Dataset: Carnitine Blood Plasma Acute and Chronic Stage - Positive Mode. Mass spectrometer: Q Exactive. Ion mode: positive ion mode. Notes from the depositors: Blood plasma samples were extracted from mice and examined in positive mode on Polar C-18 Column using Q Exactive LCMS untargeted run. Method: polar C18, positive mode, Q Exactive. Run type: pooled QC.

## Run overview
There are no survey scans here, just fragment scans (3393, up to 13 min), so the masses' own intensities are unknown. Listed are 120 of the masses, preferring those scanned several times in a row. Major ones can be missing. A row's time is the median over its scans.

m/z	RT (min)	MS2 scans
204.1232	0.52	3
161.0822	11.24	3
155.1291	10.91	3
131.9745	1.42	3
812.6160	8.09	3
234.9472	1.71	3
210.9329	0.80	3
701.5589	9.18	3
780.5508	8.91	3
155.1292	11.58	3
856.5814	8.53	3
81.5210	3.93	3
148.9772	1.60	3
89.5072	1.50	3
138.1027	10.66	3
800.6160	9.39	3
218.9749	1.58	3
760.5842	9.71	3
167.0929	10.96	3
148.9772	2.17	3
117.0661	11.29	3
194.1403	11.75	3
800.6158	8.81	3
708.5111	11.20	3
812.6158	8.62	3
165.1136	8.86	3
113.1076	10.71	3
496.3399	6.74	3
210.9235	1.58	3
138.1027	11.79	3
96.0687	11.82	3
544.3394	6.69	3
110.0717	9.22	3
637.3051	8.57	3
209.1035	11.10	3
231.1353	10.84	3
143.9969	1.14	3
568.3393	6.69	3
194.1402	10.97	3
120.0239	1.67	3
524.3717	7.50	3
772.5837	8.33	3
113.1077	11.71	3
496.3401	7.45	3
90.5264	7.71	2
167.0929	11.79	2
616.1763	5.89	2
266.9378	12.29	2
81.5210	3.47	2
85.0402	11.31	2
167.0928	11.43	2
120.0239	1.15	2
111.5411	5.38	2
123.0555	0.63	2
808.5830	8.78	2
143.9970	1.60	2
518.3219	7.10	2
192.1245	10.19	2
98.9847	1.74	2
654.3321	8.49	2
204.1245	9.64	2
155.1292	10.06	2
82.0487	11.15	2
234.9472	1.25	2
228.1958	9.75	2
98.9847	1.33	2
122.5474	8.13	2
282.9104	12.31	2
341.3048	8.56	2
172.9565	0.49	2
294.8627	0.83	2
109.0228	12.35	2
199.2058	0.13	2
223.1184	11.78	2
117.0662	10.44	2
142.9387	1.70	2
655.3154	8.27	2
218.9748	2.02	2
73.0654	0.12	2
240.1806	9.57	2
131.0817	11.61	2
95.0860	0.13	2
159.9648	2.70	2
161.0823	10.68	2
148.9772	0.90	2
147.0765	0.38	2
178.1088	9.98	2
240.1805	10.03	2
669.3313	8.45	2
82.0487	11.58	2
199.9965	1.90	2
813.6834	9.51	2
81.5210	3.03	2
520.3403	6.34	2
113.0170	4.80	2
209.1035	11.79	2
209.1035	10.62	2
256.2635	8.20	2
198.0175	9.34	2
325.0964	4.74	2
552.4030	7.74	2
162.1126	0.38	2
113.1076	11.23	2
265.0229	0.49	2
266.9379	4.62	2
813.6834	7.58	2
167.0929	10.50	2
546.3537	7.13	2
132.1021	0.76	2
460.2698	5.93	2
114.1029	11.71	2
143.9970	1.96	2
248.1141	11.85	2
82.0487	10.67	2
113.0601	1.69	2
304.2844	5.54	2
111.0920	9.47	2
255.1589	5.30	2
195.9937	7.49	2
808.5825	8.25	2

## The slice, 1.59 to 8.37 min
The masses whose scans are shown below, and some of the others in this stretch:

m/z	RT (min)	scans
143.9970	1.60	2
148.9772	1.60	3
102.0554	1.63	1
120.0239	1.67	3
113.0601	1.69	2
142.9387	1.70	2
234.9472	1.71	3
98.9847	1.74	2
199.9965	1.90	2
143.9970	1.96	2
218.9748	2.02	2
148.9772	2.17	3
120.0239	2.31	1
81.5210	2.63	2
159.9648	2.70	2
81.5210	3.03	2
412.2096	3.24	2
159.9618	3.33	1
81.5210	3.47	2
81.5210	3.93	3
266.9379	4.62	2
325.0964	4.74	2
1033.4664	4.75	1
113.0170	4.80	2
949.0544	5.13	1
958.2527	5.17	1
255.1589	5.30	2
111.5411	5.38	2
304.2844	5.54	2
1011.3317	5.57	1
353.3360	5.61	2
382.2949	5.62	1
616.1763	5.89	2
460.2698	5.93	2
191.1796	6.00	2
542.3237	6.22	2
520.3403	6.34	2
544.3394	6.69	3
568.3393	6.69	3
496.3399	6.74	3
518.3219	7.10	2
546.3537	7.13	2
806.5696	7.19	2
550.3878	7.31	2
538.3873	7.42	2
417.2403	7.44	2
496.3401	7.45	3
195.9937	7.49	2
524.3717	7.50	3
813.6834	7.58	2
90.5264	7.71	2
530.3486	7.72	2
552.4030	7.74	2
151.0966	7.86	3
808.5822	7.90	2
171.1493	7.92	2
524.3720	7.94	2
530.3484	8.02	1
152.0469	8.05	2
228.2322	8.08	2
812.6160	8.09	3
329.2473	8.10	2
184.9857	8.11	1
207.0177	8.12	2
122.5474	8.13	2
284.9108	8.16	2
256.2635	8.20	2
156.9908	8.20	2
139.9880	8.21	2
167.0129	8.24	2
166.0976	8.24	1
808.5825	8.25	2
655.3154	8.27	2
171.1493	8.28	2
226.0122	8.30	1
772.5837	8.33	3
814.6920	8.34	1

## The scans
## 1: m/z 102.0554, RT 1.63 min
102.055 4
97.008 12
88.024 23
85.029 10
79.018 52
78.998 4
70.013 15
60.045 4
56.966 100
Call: Ion formula probably C4H8NO2+. Some main peaks are unassigned, so the spectrum may be mixed.

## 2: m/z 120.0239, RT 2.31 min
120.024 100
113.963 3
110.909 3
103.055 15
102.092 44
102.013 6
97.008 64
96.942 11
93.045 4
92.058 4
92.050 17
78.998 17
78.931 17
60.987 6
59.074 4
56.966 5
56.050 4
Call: Formula: undetermined. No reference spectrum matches.

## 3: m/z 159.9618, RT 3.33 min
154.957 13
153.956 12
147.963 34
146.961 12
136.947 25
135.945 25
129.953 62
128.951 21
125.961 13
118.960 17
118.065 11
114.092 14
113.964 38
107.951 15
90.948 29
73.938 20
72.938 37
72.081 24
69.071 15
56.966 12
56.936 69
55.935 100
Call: Likely inorganic or metal-containing ion.

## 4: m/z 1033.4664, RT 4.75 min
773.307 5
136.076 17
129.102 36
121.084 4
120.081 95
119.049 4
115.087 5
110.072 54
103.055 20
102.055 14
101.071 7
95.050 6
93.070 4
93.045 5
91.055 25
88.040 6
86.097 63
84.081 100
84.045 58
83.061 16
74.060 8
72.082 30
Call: Low-mass fragments fit 129.102 C6H13N2O+, 120.081 C8H10N+, 110.072 C5H8N3+, 103.055 C8H7+, 102.055 C4H8NO2+, 101.071 C4H9N2O+, 95.050 C6H7O+, 91.055 C7H7+, 88.040 C3H6NO2+, 86.097 C5H12N+, 84.081 C5H10N+, 84.045 C4H6NO+, 83.061 C4H7N2+, 74.060 C3H8NO+, 72.082 C4H10N+. Commonly read as 120.081 (phenylalanine immonium), 110.072 (histidine immonium), 91.055 (benzyl or tropylium), though other structures fit. Formula: undetermined. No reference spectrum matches.

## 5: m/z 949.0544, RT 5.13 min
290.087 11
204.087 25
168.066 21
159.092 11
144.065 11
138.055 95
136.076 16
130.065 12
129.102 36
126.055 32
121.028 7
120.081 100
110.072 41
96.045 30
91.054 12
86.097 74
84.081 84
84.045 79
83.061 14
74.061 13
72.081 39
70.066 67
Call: Low-mass fragments fit 168.066 C8H10NO3+, 159.092 C10H11N2+, 144.065 C6H10NO3+, 130.065 C9H8N+, 120.081 C8H10N+, 110.072 C5H8N3+, 96.045 C5H6NO+, 91.054 C7H7+, 86.097 C5H12N+, 84.081 C5H10N+, 84.045 C4H6NO+, 83.061 C4H7N2+, 74.061 C3H8NO+, 72.081 C4H10N+, 70.066 C4H8N+. Commonly read as 120.081 (phenylalanine immonium), 110.072 (histidine immonium), 86.097 (leucine or isoleucine immonium), though other structures fit. Formula: undetermined. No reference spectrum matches.

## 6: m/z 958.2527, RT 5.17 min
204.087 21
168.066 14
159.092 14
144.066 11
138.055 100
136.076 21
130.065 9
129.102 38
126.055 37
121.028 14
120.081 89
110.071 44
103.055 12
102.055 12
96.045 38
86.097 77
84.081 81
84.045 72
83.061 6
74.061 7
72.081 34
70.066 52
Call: Low-mass fragments fit 159.092 C10H11N2+, 144.066 C6H10NO3+, 130.065 C9H8N+, 120.081 C8H10N+, 110.071 C5H8N3+, 103.055 C8H7+, 102.055 C4H8NO2+, 96.045 C5H6NO+, 86.097 C5H12N+, 84.081 C5H10N+, 84.045 C4H6NO+, 83.061 C4H7N2+, 74.061 C3H8NO+, 72.081 C4H10N+, 70.066 C4H8N+. Commonly read as 120.081 (phenylalanine immonium), 110.071 (histidine immonium), 84.081 (lysine or pipecolate immonium), though other structures fit. Formula: undetermined. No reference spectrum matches.

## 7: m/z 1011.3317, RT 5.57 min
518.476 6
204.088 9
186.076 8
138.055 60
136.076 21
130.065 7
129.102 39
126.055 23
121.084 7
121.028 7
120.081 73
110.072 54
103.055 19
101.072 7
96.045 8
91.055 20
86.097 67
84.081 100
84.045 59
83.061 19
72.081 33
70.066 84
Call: Low-mass fragments fit 136.076 C8H10NO+, 130.065 C9H8N+, 126.055 C6H8NO2+, 120.081 C8H10N+, 110.072 C5H8N3+, 103.055 C8H7+, 101.072 C4H9N2O+, 96.045 C5H6NO+, 91.055 C7H7+, 86.097 C5H12N+, 84.081 C5H10N+, 84.045 C4H6NO+, 83.061 C4H7N2+, 72.081 C4H10N+, 70.066 C4H8N+. Commonly read as 136.076 (tyrosine immonium), 120.081 (phenylalanine immonium), 110.072 (histidine immonium), though other structures fit. Formula: undetermined. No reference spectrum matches.

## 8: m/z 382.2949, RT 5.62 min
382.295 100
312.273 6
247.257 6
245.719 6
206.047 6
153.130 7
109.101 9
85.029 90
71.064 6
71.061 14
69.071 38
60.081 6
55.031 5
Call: Composition C22H40NO4+; not identified further.
Peaks: m/z 382.295 C22H40NO4+ precursor | m/z 109.101 C8H13+ | m/z 85.029 C4H5O2+ | m/z 69.071 C5H9+ | m/z 60.081 C3H10N+

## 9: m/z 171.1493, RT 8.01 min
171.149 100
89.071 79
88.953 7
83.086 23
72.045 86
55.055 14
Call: Tentatively 3-Cyclohexyl-1,1-dimethylurea, CN(C)C(=O)NC1CCCCC1 (C9H18N2O, [M+H]+).
Peaks: m/z 171.149 C9H19N2O+ precursor | m/z 89.071 C3H9N2O+ (C6H10 lost) | m/z 83.086 C6H11+ (C3H8N2O lost) | m/z 72.045 C3H6NO+ (C6H13N lost) | m/z 55.055 C4H7+ (C5H12N2O lost)
Possible structures for C9H18N2O [M+H]+ (probability): 3-Cyclohexyl-1,1-dimethylurea, CN(C)C(=O)NC1CCCCC1 (55%) | other (45%)

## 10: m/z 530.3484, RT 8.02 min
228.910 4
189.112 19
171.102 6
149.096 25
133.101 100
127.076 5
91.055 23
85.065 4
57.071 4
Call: C31H48NO6+; most likely C31H44O6 as [M+NH4]+. No structure assigned. Class: Benzene and substituted derivatives.
Peaks: m/z 189.112 C9H17O4+ | m/z 171.102 C9H15O3+ | m/z 149.096 C10H13O+ | m/z 133.101 C10H13+ | m/z 127.076 C7H11O2+ | m/z 91.055 C7H7+ | m/z 85.065 C5H9O+ | m/z 57.071 C4H9+

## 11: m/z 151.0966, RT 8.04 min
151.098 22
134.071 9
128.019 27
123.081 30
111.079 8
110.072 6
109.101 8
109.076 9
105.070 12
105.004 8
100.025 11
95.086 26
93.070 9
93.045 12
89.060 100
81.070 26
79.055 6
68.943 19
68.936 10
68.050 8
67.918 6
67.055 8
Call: [M+H]+ of C6H14O4, probably Triethylene glycol, OCCOCCOCCO.

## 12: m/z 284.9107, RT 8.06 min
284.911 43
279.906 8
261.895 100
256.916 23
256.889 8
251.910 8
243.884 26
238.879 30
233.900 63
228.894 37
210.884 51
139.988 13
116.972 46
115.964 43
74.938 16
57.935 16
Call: Likely inorganic or metal-containing ion.

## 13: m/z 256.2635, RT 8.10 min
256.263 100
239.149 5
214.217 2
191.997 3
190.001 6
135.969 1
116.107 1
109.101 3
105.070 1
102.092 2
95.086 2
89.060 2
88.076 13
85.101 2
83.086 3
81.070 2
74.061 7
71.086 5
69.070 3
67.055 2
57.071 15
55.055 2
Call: Likely Palmitamide, CCCCCCCCCCCCCCCC(N)=O or a close isomer (C16H33NO, [M+H]+). Class: Fatty Acyls.
Peaks: m/z 256.263 C16H34NO+ precursor | m/z 214.217 C13H28NO+ (C3H6 lost) | m/z 116.107 C6H14NO+ (C10H20 lost) | m/z 109.101 C8H13+ | m/z 102.092 C5H12NO+ (C11H22 lost) | m/z 95.086 C7H11+ | m/z 88.076 C4H10NO+ (C12H24 lost) | m/z 85.101 C6H13+ (C10H21NO lost) | m/z 83.086 C6H11+ (C10H23NO lost) | m/z 81.070 C6H9+ | m/z 74.061 C3H8NO+ (C13H26 lost) | m/z 71.086 C5H11+ (C11H23NO lost) | m/z 69.070 C5H9+ (C11H25NO lost) | m/z 67.055 C5H7+ | m/z 57.071 C4H9+ (C12H25NO lost) | m/z 55.055 C4H7+

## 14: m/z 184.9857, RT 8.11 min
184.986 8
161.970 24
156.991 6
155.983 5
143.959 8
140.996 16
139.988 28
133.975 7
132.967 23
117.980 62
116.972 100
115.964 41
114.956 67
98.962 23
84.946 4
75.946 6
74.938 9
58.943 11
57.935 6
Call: Likely inorganic or metal-containing ion.

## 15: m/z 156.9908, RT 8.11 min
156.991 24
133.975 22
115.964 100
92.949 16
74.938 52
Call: Likely inorganic or metal-containing ion.

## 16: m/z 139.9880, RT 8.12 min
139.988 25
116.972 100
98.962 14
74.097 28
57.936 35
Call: Likely inorganic or metal-containing ion. This scan alone may not settle the call.

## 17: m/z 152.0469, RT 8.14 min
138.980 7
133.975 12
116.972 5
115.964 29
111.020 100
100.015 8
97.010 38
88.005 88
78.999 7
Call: Ion formula probably C6H11KNO+. Another ion of the same compound would help confirm this. Some main peaks are unassigned, so the spectrum may be mixed.

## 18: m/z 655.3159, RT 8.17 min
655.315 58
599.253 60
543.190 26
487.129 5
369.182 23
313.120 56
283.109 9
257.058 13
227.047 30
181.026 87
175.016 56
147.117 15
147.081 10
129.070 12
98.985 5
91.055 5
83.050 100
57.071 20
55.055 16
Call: Ion formula probably C33H53O9P2+.
Peaks: m/z 655.315 C33H53O9P2+ precursor | m/z 599.253 C29H45O9P2+ (C4H8 lost) | m/z 487.129 C21H29O9P2+ (C12H24 lost) | m/z 313.120 C15H22O5P+ | m/z 257.058 C11H14O5P+ | m/z 227.047 C10H12O4P+ | m/z 181.026 C5H10O5P+ | m/z 175.016 C6H8O4P+ | m/z 147.117 C11H15+ | m/z 147.081 C10H11O+ | m/z 129.070 C10H9+ | m/z 98.985 H4O4P+ | m/z 91.055 C7H7+ | m/z 83.050 C5H7O+ | m/z 57.071 C4H9+ | m/z 55.055 C4H7+
Possible structures for C33H52O9P2 [M+H]+ (probability): CC(C)(C)c1ccc(OP(=O)(O)OCC2(CO)COP(=O)(Oc3ccc(C(C)(C)C)cc3C(C)(C)C)OC2)c(C(C)(C)C)c1 (in silico) (13%) | other (87%)

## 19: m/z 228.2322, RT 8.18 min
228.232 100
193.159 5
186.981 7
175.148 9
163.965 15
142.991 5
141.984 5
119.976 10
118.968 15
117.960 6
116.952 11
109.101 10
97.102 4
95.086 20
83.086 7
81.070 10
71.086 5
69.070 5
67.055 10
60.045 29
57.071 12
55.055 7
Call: C14H30NO+; most likely C14H29NO as [M+H]+. No structure assigned.
Peaks: m/z 228.232 C14H30NO+ precursor | m/z 109.101 C8H13+ | m/z 97.102 C7H13+ (C7H17NO lost) | m/z 95.086 C7H11+ | m/z 83.086 C6H11+ (C8H19NO lost) | m/z 81.070 C6H9+ | m/z 71.086 C5H11+ (C9H19NO lost) | m/z 69.070 C5H9+ (C9H21NO lost) | m/z 67.055 C5H7+ | m/z 60.045 C2H6NO+ (C12H24 lost) | m/z 57.071 C4H9+ (C10H21NO lost) | m/z 55.055 C4H7+ (C10H23NO lost)
Possible structures for C14H29NO [M+H]+ (probability): Tetradecanamide, CCCCCCCCCCCCCC(N)=O (15%) | N-dodecylacetamide, CCCCCCCCCCCCNC(C)=O (7%) | other (78%)

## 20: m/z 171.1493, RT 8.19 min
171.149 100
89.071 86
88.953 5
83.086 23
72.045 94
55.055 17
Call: Tentatively 3-Cyclohexyl-1,1-dimethylurea, CN(C)C(=O)NC1CCCCC1 (C9H18N2O, [M+H]+).
Peaks: m/z 171.149 C9H19N2O+ precursor | m/z 89.071 C3H9N2O+ (C6H10 lost) | m/z 83.086 C6H11+ (C3H8N2O lost) | m/z 72.045 C3H6NO+ (C6H13N lost) | m/z 55.055 C4H7+ (C5H12N2O lost)
Possible structures for C9H18N2O [M+H]+ (probability): 3-Cyclohexyl-1,1-dimethylurea, CN(C)C(=O)NC1CCCCC1 (55%) | other (45%)

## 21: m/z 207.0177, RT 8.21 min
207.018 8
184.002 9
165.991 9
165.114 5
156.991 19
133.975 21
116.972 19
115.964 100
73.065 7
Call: Likely inorganic or metal-containing ion.

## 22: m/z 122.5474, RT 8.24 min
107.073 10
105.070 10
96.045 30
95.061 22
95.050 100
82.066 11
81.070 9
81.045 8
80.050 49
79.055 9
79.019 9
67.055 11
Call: Formula: undetermined. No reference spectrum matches.

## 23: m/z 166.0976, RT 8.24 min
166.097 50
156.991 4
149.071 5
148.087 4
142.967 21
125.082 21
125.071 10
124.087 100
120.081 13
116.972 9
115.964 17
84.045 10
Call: Ion formula probably C8H12N3O+.
Peaks: m/z 166.097 C8H12N3O+ precursor | m/z 149.071 C8H9N2O+ (NH3 lost) | m/z 148.087 C8H10N3+ (H2O lost) | m/z 125.071 C6H9N2O+ (C2H3N lost) | m/z 124.087 C6H10N3+ (C2H2O lost) | m/z 84.045 C4H6NO+ (C4H6N2 lost)
Possible structures for C8H11N3O [M+H]+ (probability): N-(4,6-dimethylpyrimidin-2-yl)acetamide, CC(=O)Nc1nc(C)cc(C)n1 (4%) | 1-(4,6-dimethyl-1,3,5-triazin-2-yl)propan-2-one, CC(=O)Cc1nc(C)nc(C)n1 (3%) | N-(2,6-dimethylpyrimidin-4-yl)acetamide, CC(=O)Nc1cc(C)nc(C)n1 (in silico) (3%) | other (90%)

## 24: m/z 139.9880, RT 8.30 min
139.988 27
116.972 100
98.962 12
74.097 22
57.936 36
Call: Likely inorganic or metal-containing ion. This scan alone may not settle the call.

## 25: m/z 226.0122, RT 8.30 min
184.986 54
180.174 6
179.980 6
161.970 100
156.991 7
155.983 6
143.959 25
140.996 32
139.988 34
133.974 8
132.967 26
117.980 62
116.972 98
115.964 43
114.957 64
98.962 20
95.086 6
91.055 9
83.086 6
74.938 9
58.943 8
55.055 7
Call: Likely inorganic or metal-containing ion.

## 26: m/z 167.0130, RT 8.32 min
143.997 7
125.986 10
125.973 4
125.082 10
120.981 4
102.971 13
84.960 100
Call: Likely inorganic or metal-containing ion.

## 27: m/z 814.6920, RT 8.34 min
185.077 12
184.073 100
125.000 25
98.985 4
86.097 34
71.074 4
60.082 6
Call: Lipid SM 42:2;O2 (C47H93N2O6P, [M+H]+); chains and positions are not fixed. What was isolated is the M+1 isotope of that ion.

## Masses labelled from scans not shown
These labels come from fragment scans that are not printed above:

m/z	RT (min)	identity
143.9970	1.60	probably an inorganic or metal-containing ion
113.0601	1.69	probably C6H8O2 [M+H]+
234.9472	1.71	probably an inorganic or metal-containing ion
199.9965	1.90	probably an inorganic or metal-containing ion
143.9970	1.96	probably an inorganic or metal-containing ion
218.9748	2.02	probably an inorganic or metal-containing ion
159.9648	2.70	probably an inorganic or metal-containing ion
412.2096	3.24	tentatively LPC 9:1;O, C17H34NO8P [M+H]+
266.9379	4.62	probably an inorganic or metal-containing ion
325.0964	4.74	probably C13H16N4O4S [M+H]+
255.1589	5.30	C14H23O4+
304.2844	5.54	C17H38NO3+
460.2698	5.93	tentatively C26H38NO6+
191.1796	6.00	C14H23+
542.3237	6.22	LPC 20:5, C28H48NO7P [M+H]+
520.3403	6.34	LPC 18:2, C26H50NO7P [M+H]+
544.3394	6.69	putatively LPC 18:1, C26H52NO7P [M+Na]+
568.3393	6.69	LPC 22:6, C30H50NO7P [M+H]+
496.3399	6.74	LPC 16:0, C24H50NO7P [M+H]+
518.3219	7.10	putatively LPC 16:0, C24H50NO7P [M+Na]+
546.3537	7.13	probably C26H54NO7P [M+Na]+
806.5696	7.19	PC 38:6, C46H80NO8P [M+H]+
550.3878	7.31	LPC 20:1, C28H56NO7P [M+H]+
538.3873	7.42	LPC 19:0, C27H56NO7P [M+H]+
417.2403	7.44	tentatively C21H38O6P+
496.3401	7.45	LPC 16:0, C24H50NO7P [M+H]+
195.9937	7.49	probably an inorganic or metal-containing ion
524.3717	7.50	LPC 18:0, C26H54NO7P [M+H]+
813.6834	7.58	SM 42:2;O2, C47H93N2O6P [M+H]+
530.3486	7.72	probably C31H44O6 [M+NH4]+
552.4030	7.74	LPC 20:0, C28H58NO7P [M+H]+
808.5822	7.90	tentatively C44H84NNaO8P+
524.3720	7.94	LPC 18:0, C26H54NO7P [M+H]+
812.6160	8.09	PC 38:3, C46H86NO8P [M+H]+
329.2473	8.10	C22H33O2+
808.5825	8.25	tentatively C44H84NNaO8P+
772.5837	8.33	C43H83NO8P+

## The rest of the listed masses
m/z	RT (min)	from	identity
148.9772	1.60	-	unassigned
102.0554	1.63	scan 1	tentatively C4H8NO2+ (the spectrum may be mixed)
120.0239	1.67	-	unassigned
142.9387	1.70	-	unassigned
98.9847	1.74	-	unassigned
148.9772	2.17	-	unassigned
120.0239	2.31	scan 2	unassigned
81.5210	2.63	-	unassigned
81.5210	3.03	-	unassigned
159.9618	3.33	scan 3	probably an inorganic or metal-containing ion
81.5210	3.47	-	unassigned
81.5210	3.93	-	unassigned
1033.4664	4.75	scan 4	unassigned
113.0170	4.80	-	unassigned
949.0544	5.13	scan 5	unassigned
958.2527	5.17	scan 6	unassigned
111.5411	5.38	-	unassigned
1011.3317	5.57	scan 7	unassigned
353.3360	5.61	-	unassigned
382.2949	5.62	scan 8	C22H40NO4+
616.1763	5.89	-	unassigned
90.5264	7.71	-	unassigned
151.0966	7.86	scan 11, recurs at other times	likely Triethylene glycol, C6H14O4 [M+H]+, usually a lab contaminant (perhaps background, or a peak's tail)
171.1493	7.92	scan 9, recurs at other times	tentatively 3-Cyclohexyl-1,1-dimethylurea, C9H18N2O [M+H]+ (perhaps background, or a peak's tail)
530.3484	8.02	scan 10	probably C31H44O6 [M+NH4]+
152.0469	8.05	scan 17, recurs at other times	tentatively C6H11KNO+ (the spectrum may be mixed) (perhaps background, or a peak's tail)
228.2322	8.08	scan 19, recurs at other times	probably C14H29NO [M+H]+ (perhaps background, or a peak's tail)
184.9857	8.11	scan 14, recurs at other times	probably an inorganic or metal-containing ion (perhaps background, or a peak's tail)
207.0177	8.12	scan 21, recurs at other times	probably an inorganic or metal-containing ion (perhaps background, or a peak's tail)
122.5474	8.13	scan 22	unassigned
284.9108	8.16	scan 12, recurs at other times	probably an inorganic or metal-containing ion (perhaps background, or a peak's tail)
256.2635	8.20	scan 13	likely Palmitamide or an isomer, C16H33NO [M+H]+, usually a lab contaminant
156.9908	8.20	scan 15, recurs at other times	probably an inorganic or metal-containing ion (perhaps background, or a peak's tail)
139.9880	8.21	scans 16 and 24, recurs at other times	probably an inorganic or metal-containing ion (perhaps background, or a peak's tail)
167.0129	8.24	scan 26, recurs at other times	probably an inorganic or metal-containing ion (perhaps background, or a peak's tail)
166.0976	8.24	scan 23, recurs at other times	tentatively C8H12N3O+ (perhaps background, or a peak's tail)
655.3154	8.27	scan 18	tentatively C33H53O9P2+
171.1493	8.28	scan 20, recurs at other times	tentatively 3-Cyclohexyl-1,1-dimethylurea, C9H18N2O [M+H]+ (perhaps background, or a peak's tail)
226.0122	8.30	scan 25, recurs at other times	probably an inorganic or metal-containing ion (perhaps background, or a peak's tail)
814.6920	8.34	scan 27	perhaps an isotope peak of C47H94N2O6P+